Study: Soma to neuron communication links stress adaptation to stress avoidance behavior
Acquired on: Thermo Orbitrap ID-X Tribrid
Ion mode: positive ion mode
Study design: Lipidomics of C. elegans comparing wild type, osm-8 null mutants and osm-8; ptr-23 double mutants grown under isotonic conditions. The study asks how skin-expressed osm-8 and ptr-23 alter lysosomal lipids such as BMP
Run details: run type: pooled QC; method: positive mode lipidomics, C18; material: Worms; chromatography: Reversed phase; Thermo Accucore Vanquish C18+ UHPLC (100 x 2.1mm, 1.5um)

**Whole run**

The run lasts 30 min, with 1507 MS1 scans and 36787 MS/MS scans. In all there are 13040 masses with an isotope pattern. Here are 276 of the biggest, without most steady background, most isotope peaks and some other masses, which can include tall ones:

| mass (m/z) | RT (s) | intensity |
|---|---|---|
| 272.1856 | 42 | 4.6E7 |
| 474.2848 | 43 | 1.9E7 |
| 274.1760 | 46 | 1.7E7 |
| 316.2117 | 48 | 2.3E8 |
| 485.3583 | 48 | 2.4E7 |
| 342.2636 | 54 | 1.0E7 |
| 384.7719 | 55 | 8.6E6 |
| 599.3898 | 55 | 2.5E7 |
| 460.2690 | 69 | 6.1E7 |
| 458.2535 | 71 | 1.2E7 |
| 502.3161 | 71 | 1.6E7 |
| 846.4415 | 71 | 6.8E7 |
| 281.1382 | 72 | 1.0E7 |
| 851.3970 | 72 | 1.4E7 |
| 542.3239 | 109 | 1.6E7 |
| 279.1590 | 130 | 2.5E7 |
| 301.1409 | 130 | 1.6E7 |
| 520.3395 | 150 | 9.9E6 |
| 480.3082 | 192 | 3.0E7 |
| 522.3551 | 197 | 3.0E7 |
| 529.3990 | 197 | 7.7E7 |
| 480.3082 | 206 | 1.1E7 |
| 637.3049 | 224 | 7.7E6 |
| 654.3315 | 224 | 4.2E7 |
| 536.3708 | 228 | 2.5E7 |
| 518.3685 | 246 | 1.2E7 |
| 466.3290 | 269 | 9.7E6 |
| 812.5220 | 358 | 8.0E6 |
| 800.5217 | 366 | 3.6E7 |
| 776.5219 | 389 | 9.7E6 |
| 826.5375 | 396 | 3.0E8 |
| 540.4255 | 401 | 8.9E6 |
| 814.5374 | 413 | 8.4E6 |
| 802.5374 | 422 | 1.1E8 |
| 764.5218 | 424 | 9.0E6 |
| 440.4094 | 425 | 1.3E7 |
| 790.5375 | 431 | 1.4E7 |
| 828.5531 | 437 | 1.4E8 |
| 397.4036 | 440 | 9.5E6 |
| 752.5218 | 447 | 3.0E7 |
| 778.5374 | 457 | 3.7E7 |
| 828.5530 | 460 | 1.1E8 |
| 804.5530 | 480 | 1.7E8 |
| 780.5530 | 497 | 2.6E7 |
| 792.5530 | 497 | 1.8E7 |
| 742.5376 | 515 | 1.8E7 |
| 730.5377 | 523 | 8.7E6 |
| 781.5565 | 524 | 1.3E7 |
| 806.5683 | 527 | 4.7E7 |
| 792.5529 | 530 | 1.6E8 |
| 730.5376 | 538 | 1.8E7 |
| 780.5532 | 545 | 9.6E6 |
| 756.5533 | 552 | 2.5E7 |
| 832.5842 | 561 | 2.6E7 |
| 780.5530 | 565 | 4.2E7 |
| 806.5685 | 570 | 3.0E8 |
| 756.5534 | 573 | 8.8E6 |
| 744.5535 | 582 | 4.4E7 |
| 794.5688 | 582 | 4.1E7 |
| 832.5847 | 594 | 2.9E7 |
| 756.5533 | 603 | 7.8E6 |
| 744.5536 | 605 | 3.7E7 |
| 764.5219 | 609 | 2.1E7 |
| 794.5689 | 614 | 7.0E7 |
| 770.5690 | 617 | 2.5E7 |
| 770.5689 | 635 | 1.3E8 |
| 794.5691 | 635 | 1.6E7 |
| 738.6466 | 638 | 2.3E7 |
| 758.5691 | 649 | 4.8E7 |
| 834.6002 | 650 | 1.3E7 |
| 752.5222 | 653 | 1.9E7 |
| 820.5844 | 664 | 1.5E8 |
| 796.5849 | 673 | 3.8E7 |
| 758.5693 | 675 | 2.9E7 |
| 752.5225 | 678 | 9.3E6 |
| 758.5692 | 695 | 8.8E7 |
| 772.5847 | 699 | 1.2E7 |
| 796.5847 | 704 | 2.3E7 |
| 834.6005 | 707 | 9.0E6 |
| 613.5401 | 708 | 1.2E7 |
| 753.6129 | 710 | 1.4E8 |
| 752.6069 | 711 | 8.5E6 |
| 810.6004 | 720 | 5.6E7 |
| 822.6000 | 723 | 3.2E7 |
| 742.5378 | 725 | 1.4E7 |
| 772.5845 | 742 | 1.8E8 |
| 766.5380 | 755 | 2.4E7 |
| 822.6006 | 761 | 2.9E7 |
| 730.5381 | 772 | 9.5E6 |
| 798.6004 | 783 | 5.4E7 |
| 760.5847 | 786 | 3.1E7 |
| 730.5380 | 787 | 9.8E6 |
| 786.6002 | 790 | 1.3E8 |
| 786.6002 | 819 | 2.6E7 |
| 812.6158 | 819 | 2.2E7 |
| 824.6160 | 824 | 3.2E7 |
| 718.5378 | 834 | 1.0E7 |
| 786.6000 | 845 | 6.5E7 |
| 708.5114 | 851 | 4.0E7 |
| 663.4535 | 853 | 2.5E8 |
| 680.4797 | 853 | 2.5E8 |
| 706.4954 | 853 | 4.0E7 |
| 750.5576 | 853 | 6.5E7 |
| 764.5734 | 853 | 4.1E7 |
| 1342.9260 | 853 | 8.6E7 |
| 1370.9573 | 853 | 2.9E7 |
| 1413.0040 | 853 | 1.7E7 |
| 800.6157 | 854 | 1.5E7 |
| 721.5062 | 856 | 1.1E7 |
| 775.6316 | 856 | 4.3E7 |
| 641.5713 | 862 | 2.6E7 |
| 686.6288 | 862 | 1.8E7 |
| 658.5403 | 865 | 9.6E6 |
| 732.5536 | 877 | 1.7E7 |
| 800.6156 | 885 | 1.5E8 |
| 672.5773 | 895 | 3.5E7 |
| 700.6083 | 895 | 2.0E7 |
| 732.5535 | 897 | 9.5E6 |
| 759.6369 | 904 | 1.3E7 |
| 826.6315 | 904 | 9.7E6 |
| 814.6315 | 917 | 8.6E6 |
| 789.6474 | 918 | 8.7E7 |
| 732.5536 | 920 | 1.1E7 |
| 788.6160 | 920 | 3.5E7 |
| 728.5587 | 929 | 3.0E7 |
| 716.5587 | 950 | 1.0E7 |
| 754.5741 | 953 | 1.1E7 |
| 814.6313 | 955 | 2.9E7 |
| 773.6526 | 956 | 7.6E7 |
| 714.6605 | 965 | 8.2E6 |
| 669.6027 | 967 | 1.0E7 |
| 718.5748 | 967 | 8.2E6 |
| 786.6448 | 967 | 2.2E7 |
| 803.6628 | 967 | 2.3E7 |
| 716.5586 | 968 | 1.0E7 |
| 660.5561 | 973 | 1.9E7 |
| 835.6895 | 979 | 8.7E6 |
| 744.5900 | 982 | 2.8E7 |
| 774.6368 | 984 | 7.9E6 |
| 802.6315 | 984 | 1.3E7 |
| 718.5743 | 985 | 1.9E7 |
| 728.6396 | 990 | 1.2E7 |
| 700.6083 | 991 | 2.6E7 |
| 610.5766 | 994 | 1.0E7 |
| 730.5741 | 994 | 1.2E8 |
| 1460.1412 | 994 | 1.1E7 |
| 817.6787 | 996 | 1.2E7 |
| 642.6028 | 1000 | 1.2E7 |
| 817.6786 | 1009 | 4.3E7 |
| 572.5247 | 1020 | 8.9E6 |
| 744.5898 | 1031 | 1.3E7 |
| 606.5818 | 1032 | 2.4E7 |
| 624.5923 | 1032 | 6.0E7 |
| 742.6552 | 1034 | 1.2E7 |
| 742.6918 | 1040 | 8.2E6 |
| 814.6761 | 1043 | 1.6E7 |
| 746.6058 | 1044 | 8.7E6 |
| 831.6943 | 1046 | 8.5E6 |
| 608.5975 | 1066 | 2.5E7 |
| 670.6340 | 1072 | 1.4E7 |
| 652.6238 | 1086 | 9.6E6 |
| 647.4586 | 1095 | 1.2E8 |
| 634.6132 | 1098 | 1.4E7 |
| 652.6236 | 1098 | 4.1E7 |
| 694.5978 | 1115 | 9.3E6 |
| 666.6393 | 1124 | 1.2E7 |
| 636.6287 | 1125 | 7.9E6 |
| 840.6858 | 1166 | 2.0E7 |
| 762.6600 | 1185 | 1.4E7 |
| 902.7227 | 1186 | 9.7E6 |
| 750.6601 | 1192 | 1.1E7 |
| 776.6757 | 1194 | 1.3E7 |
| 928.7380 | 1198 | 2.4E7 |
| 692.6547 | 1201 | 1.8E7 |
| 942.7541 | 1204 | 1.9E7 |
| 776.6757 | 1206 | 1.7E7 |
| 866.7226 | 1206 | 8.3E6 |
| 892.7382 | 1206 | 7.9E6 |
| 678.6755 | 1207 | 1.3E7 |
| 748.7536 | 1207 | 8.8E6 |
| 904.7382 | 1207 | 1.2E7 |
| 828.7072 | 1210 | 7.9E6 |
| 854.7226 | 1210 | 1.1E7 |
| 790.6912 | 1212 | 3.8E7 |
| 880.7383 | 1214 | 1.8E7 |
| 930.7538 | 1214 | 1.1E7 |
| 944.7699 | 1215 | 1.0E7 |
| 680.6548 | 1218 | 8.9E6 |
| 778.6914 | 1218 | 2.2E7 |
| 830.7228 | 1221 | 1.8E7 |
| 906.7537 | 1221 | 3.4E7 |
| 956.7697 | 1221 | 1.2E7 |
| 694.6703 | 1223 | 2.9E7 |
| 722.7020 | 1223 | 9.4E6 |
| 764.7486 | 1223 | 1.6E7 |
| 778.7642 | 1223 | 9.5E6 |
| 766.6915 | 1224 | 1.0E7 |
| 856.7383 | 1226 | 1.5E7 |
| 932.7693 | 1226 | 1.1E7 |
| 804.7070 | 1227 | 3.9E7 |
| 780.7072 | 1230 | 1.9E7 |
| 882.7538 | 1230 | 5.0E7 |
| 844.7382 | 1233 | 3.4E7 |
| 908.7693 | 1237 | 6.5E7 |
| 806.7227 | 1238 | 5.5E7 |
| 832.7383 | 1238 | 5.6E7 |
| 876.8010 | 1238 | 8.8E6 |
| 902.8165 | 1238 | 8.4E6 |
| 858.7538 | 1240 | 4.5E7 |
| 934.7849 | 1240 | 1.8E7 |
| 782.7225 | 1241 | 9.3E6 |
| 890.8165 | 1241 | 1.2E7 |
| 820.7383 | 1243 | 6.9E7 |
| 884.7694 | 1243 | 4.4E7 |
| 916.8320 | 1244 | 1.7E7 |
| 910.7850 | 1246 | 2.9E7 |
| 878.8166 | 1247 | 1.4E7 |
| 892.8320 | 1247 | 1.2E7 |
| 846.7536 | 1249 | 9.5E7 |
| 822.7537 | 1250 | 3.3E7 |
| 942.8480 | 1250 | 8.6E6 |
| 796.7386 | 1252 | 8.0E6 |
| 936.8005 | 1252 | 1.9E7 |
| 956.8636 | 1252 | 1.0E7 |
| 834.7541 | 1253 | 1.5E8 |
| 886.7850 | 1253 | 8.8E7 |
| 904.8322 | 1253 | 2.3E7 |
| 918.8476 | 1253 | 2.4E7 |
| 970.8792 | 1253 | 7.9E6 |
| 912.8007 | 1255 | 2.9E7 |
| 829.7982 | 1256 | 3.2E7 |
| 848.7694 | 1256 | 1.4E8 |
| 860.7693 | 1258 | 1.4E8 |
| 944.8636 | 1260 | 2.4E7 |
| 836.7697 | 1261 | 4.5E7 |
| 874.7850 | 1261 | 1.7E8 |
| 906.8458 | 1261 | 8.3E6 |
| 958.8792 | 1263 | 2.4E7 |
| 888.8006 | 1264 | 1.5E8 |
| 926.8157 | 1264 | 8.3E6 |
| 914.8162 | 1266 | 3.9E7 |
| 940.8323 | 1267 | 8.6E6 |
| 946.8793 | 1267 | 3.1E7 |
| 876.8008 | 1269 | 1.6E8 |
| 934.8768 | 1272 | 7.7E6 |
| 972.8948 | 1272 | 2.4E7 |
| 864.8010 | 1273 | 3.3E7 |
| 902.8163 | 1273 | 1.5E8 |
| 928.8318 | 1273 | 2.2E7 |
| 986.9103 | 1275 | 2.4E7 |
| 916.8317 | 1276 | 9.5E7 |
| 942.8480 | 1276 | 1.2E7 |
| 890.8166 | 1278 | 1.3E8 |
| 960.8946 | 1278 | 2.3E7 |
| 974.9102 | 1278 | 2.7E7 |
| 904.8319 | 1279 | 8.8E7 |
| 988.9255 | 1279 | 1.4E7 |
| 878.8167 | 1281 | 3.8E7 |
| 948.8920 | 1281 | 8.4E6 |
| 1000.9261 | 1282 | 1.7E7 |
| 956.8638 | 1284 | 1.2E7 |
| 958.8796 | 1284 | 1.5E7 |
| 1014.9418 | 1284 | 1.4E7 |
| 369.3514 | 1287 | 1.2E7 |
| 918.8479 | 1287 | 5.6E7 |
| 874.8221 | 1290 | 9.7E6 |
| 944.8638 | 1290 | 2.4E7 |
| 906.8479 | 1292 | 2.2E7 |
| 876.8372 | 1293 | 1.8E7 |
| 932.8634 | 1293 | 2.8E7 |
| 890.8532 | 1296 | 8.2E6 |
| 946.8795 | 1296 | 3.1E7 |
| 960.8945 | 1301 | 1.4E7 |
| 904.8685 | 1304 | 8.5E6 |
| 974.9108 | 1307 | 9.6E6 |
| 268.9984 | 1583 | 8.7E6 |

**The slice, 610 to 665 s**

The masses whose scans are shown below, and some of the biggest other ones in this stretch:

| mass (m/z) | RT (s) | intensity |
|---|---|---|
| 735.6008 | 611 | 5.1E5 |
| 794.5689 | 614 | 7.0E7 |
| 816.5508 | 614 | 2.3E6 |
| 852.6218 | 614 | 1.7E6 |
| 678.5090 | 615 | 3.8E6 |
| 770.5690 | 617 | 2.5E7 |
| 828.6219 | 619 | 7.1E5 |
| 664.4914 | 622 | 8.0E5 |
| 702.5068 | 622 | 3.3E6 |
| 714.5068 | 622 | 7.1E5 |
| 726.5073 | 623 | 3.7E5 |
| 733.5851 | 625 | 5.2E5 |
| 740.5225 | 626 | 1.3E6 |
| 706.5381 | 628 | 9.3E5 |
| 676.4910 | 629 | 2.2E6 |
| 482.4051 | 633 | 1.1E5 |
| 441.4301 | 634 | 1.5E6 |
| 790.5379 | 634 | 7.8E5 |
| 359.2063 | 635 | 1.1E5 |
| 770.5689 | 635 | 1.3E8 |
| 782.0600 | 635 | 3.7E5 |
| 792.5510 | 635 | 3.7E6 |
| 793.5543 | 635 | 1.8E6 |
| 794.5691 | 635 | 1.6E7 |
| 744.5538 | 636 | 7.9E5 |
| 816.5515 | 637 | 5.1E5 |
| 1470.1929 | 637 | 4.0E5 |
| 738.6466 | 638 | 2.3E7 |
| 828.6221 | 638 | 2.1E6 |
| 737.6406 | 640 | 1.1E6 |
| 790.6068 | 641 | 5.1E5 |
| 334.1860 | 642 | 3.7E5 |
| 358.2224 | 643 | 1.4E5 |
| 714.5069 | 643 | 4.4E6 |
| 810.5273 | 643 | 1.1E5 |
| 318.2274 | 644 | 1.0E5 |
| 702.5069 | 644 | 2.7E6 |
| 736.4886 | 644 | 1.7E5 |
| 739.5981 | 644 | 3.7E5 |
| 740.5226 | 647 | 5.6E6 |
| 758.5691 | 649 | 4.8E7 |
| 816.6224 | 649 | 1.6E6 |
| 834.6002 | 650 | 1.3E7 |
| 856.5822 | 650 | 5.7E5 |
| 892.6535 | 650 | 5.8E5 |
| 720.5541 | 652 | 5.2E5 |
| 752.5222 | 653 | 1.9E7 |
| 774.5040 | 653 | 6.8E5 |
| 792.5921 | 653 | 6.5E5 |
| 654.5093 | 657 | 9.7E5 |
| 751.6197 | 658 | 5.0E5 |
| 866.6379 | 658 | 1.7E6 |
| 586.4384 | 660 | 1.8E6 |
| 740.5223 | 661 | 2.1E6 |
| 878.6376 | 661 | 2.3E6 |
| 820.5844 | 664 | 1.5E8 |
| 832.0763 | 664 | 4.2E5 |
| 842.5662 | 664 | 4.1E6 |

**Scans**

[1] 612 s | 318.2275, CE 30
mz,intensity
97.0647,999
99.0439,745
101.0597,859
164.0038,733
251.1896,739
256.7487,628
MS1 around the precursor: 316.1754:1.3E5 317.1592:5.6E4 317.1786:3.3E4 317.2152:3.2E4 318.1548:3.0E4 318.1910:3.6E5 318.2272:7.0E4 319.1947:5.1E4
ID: Tentative composition C16H32NO5+. A better scan would help confirm this. Estimated probability 0.73. The spectrum may be mixed.
Peak formulas, by exact mass: 97.0647 C6H9O+; 99.0439 C5H7O2+; 101.0597 C5H9O2+

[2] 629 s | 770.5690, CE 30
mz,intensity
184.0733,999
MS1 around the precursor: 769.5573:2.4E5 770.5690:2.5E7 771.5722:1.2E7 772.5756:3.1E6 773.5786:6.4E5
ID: Ion C43H81NO8P+, likely [M+H]+ of C43H80NO8P; structure open. Estimated probability 0.98. Class: Glycerophospholipids.
Peak formulas, by exact mass: 184.0733 C5H15NO4P+

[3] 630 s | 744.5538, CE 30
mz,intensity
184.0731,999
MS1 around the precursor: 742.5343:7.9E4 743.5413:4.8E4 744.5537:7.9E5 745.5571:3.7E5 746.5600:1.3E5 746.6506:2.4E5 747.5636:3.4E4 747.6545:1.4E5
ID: Ion C41H79NO8P+, likely [M+H]+ of C41H78NO8P; structure open. Estimated probability 0.89.
Peak formulas, by exact mass: 184.0731 C5H15NO4P+

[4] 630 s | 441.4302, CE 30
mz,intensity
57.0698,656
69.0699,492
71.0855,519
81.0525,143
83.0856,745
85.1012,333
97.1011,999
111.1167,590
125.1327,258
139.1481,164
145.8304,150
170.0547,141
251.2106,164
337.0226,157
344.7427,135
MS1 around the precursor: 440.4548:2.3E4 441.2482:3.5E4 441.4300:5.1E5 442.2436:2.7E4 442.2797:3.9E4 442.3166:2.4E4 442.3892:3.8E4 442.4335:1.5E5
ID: Ion formula C28H57O3+; adduct and structure open. Estimated probability 0.97.
Peak formulas, by exact mass: 57.0698 C4H9+; 69.0699 C5H9+; 71.0855 C5H11+; 83.0856 C6H11+; 85.1012 C6H13+; 97.1011 C7H13+; 111.1167 C8H15+; 125.1327 C9H17+; 139.1481 C10H19+

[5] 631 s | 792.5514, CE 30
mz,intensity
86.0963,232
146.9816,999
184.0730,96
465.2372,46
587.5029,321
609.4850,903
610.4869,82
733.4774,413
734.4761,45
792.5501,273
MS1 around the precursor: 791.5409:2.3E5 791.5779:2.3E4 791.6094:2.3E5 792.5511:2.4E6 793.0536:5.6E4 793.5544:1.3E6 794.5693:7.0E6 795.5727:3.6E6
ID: Tentative composition C43H80NNaO8P+. Estimated probability 0.57.
Peak formulas, by exact mass: 86.0963 C5H12N+; 146.9816 C2H5NaO4P+; 465.2372 C23H39NaO6P+; 587.5029 C38H67O4+; 733.4774 C40H71NaO8P+ (C3H9N lost); 792.5501 C43H80NNaO8P+ (precursor)

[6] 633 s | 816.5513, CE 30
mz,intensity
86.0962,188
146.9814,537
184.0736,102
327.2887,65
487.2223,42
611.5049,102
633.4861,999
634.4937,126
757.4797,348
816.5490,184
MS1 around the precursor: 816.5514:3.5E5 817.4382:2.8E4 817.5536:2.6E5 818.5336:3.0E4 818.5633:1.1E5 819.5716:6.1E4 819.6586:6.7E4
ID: Ion C45H80NNaO8P+, likely [M+Na]+ of C45H80NO8P; structure open. Estimated probability 0.84. Class: Glycerophospholipids.
Peak formulas, by exact mass: 86.0962 C5H12N+; 146.9814 C2H5NaO4P+; 327.2887 C20H39O3+; 487.2223 C25H37NaO6P+; 611.5049 C43H65NO+•; 633.4861 C42H65O4+; 816.5490 C45H80NNaO8P+ (precursor)

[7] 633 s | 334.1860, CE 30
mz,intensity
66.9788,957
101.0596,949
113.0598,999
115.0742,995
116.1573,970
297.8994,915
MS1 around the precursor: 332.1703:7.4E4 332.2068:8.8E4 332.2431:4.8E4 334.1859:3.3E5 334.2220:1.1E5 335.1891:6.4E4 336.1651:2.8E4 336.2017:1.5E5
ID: Tentative composition C15H28NO7+. A better scan would help confirm this. Estimated probability 0.87.
Peak formulas, by exact mass: 101.0596 C5H9O2+; 113.0598 C6H9O2+; 115.0742 C6H11O2+

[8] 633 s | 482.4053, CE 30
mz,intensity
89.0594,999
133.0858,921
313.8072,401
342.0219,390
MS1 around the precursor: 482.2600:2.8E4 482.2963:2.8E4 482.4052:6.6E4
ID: Ion C25H56NO7+, likely [M+NH4]+ of C25H52O7; structure open. A better scan would help confirm this. Estimated probability 0.89.
Structure candidates for C25H52O7 [M+NH4]+, most likely first: CCCCCCCCCCCCCOCCOCCOCCOCCOCCOCCO 0.34; none of these 0.66

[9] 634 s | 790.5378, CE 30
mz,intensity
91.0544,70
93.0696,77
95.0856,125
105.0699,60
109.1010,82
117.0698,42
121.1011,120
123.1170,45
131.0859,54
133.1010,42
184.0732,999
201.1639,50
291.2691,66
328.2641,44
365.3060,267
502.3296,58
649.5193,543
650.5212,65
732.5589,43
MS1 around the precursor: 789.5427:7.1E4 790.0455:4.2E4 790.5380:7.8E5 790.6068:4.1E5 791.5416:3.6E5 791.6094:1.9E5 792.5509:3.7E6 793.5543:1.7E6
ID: Ion formula C45H77NO8P+; adduct and structure open. Estimated probability 0.99. Class: Glycerophospholipids.
Peak formulas, by exact mass: 91.0544 C7H7+; 93.0696 C7H9+; 95.0856 C7H11+; 105.0699 C8H9+; 109.1010 C8H13+; 117.0698 C9H9+; 121.1011 C9H13+; 123.1170 C9H15+; 131.0859 C10H11+; 133.1010 C10H13+; 184.0732 C5H15NO4P+; 201.1639 C15H21+; 365.3060 C26H39N+•; 502.3296 C26H49NO6P+; 649.5193 C43H69O4+

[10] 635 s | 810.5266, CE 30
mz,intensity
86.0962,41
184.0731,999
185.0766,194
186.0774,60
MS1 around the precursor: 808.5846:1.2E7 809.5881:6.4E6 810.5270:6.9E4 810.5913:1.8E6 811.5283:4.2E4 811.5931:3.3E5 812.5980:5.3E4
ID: Ion formula C44H77NO10P+; adduct and structure open. Estimated probability 1.00. Class: Glycerophospholipids.
Structure candidates, most likely first: CCCCCCCCCCCCCCCC(=O)OCC(COP(=O)([O-])OCC[N+](C)(C)C)OC(=O)CCCC=CCC1C=CC(=O)C1=CC1OC1CCCCC as [M+H]+ 0.10; CCCCCC(=O)C=CC=CCCCCCCCC(=O)OCC(COP(=O)(O)OCC[N+](C)(C)C)OC(=O)CCCCCCCCc1oc(CCC)c(C)c1C as [M+H]+ 0.09; CCC=CCC(O)C=CC=CCCCCCCCC(=O)OC(COC(=O)CCCCCCCCc1oc(CCC)c(C)c1C)COP(=O)(O)OCC[N+](C)(C)C as [M+H]+ 0.07; CCC=CCC=CC=CC(O)CCCCCCCC(=O)OC(COC(=O)CCCCCCCCc1oc(CCC)c(C)c1C)COP(=O)(O)OCC[N+](C)(C)C as [M+H]+ 0.07; CCCCCC=CC=CC(=O)CCCCCCCC(=O)OCC(COP(=O)(O)OCC[N+](C)(C)C)OC(=O)CCCCCCCCc1oc(CCC)c(C)c1C as [M+H]+ 0.07; none of these 0.60
Peak formulas, by exact mass: 86.0962 C5H12N+; 184.0731 C5H15NO4P+

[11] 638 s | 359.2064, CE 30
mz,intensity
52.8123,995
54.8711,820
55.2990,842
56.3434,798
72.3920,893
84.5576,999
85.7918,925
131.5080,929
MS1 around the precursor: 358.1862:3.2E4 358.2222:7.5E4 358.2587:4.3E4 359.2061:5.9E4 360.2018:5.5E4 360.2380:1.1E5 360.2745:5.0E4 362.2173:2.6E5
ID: Tentative composition C18H31O7+. This ion alone may not settle the call. Some main peaks are unassigned, so the spectrum may be mixed.

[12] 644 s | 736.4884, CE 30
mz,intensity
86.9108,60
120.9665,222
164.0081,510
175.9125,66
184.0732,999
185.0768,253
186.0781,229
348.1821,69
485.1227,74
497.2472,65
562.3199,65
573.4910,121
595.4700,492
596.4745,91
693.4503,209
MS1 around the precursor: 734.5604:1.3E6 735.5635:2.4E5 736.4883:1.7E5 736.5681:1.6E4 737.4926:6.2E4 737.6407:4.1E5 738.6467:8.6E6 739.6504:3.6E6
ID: Ion formula C39H72NNaO8P+; adduct and structure open. Estimated probability 0.96. Class: Glycerophospholipids.
Peak formulas, by exact mass: 164.0081 C2H8NNaO4P+

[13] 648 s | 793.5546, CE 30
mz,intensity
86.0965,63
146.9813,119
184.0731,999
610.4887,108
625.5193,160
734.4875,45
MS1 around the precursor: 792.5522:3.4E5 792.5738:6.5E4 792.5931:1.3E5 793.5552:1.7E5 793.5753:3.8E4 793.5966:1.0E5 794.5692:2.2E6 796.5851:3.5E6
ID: Tentative composition C45H79NO8P+.

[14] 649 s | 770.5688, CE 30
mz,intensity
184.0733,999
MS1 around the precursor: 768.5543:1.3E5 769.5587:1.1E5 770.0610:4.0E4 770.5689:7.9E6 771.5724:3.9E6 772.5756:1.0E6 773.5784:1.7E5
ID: Ion C43H81NO8P+, likely [M+H]+ of C43H80NO8P; structure open. Estimated probability 0.98. Class: Glycerophospholipids.
Peak formulas, by exact mass: 184.0733 C5H15NO4P+

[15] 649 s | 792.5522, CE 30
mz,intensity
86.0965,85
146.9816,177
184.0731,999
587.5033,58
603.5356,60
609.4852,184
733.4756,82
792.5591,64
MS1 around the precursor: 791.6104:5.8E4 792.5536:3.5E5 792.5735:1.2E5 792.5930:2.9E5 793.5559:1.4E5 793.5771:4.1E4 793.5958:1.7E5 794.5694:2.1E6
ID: Tentative composition C43H80NNaO8P+. Estimated probability 0.66. The spectrum may be mixed.
Peak formulas, by exact mass: 86.0965 C5H12N+; 146.9816 C2H5NaO4P+; 587.5033 C38H67O4+; 733.4756 C40H71NaO8P+ (C3H9N lost); 792.5591 C43H80NNaO8P+ (precursor)

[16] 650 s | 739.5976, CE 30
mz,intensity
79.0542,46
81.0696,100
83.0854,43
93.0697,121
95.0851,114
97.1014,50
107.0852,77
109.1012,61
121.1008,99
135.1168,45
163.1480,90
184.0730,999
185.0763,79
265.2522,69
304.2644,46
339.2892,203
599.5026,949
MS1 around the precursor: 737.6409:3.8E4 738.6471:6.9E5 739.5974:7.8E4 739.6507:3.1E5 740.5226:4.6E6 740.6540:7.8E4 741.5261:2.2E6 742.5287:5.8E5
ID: Low-mass fragments fit 163.1480 C12H19+, 121.1008 C9H13+, 109.1012 C8H13+, 107.0852 C8H11+, 95.0851 C7H11+, 93.0697 C7H9+, 81.0696 C6H9+. No confident formula. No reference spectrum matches. The spectrum may be mixed.

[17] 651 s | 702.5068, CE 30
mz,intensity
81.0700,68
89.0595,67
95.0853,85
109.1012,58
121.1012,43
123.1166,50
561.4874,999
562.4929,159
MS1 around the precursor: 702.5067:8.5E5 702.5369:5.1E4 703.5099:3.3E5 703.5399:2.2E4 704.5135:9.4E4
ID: [M+H]+ of PE 33:2, C38H72NO8P (rule-based lipid annotation).
Peak formulas, by exact mass: 81.0700 C6H9+; 95.0853 C7H11+; 109.1012 C8H13+; 121.1012 C9H13+; 123.1166 C9H15+; 561.4874 C36H65O4+

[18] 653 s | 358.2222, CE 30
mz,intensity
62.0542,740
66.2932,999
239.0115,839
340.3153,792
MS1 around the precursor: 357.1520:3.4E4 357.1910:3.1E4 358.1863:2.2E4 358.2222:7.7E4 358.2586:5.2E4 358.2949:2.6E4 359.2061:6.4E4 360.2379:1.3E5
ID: Tentative composition C18H32NO6+. This ion alone may not settle the call. Some main peaks are unassigned, so the spectrum may be mixed. The spectrum may be mixed.

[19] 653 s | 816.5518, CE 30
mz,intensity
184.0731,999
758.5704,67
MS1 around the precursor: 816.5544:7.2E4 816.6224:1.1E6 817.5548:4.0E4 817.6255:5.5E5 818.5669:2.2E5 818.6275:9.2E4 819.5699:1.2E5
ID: Ion formula C45H80NNaO8P+; adduct and structure open. This ion alone may not settle the call. Estimated probability 0.97.

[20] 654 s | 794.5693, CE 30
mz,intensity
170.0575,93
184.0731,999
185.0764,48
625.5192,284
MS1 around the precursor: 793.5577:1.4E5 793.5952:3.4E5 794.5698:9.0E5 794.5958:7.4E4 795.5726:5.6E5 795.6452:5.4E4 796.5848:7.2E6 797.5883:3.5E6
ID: Ion formula C45H81NO8P+; adduct and structure open. Estimated probability 1.00. Class: Glycerophospholipids.
Peak formulas, by exact mass: 170.0575 C4H13NO4P+; 184.0731 C5H15NO4P+; 625.5192 C41H69O4+

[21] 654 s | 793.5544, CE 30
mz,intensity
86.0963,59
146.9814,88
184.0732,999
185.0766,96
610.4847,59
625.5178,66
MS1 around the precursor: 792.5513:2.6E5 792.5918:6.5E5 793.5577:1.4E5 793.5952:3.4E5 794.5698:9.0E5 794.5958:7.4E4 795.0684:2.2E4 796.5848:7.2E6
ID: Tentative composition C45H79NO8P+. The spectrum may be mixed.

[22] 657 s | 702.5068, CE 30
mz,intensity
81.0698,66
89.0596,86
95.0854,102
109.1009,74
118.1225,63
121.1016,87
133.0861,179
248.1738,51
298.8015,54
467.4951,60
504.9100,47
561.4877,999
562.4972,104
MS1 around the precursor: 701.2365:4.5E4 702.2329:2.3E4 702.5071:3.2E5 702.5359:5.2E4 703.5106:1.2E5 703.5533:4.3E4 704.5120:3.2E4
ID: Fragments are those of a phosphatidylethanolamine. Mass fits PE 33:2, C38H72NO8P, as [M+H]+.
Peak formulas, by exact mass: 81.0698 C6H9+; 95.0854 C7H11+; 109.1009 C8H13+; 118.1225 C6H16NO+; 121.1016 C9H13+; 561.4877 C36H65O4+

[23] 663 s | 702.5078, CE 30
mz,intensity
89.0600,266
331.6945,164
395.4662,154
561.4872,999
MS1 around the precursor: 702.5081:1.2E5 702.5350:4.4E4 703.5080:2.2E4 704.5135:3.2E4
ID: Tentative composition C38H73NO8P+. Estimated probability 0.86. Class: Glycerophospholipids. A better scan would help confirm this.
Peak formulas, by exact mass: 561.4872 C36H65O4+

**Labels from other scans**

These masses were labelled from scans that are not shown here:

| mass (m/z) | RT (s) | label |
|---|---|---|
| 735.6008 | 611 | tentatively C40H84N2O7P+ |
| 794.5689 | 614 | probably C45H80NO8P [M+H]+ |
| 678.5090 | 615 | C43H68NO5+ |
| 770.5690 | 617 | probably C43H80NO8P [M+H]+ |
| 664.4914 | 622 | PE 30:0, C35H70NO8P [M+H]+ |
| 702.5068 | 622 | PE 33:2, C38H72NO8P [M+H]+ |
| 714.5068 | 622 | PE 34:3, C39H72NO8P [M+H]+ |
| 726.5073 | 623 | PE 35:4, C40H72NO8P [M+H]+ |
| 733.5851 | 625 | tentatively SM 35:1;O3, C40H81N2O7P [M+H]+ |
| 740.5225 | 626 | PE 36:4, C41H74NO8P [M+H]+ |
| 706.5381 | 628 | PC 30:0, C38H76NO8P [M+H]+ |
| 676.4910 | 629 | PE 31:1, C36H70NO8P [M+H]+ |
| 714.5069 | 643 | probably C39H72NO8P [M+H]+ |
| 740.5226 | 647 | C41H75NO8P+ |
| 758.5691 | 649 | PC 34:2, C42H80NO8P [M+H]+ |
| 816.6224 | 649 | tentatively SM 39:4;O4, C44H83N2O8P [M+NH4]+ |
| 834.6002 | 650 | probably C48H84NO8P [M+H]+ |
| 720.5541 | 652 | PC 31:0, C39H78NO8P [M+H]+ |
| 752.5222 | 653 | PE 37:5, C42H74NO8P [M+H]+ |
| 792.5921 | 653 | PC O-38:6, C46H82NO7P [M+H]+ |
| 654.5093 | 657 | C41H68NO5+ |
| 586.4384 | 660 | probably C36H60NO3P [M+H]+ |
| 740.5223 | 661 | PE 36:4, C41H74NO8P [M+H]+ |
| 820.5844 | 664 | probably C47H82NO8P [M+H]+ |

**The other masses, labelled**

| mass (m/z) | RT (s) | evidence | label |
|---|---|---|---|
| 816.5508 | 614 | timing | probably [M+Na]+ of the molecule that gives 794.5689 (C45H80NO8P) |
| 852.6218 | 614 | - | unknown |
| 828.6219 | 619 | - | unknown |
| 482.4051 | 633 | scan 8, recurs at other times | probably C25H52O7 [M+NH4]+ (perhaps background, or a peak's tail) |
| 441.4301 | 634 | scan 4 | C28H57O3+ |
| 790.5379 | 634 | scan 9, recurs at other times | C45H77NO8P+ (perhaps background, or a peak's tail) |
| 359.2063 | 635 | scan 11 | tentatively C18H31O7+ (the spectrum may be mixed) |
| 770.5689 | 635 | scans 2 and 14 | probably C43H80NO8P [M+H]+ |
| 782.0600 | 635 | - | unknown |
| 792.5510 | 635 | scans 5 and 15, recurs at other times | tentatively C43H80NNaO8P+ (perhaps background, or a peak's tail) |
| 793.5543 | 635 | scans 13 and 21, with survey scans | probably an isotope peak of 792.5510 |
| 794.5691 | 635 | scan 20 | C45H81NO8P+ |
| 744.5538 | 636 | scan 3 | probably C41H78NO8P [M+H]+ |
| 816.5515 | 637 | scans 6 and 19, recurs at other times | probably C45H80NO8P [M+Na]+ (perhaps background, or a peak's tail) |
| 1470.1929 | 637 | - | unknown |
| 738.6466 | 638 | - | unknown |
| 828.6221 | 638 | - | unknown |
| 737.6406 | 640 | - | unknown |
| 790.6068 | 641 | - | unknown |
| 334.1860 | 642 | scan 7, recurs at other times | tentatively C15H28NO7+ (perhaps background, or a peak's tail) |
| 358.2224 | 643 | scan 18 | tentatively C18H32NO6+ (the spectrum may be mixed) |
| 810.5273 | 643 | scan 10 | C44H77NO10P+ |
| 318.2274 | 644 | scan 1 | tentatively C16H32NO5+ (the spectrum may be mixed) |
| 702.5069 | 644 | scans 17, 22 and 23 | PE 33:2, C38H72NO8P [M+H]+ |
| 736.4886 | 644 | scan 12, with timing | probably [M+Na]+ of the molecule that gives 714.5069 (C39H72NO8P) |
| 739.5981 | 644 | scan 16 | unknown |
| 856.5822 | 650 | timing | probably [M+Na]+ of the molecule that gives 834.6002 (C48H84NO8P) |
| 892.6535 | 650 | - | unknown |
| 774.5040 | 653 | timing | probably [M+Na]+ of the molecule that gives 752.5222 (PE 37:5) |
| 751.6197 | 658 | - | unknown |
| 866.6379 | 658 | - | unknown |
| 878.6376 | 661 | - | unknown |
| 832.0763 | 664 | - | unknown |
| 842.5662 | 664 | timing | probably [M+Na]+ of the molecule that gives 820.5844 (C47H82NO8P) |

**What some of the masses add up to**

- At 614 s, 2 masses probably come from one molecule, C45H80NO8P: 794.5689 [M+H]+ and 816.5508 [M+Na]+.
- At 643 s, 2 masses probably come from one molecule, C39H72NO8P: 714.5069 [M+H]+ and 736.4886 [M+Na]+.
- At 650 s, 2 masses probably come from one molecule, C48H84NO8P: 834.6002 [M+H]+ and 856.5822 [M+Na]+.
- At 653 s, 2 masses probably come from one molecule, PE 37:5 (C42H74NO8P): 752.5222 [M+H]+ and 774.5040 [M+Na]+.
- At 664 s, 2 masses probably come from one molecule, C47H82NO8P: 820.5844 [M+H]+ and 842.5662 [M+Na]+.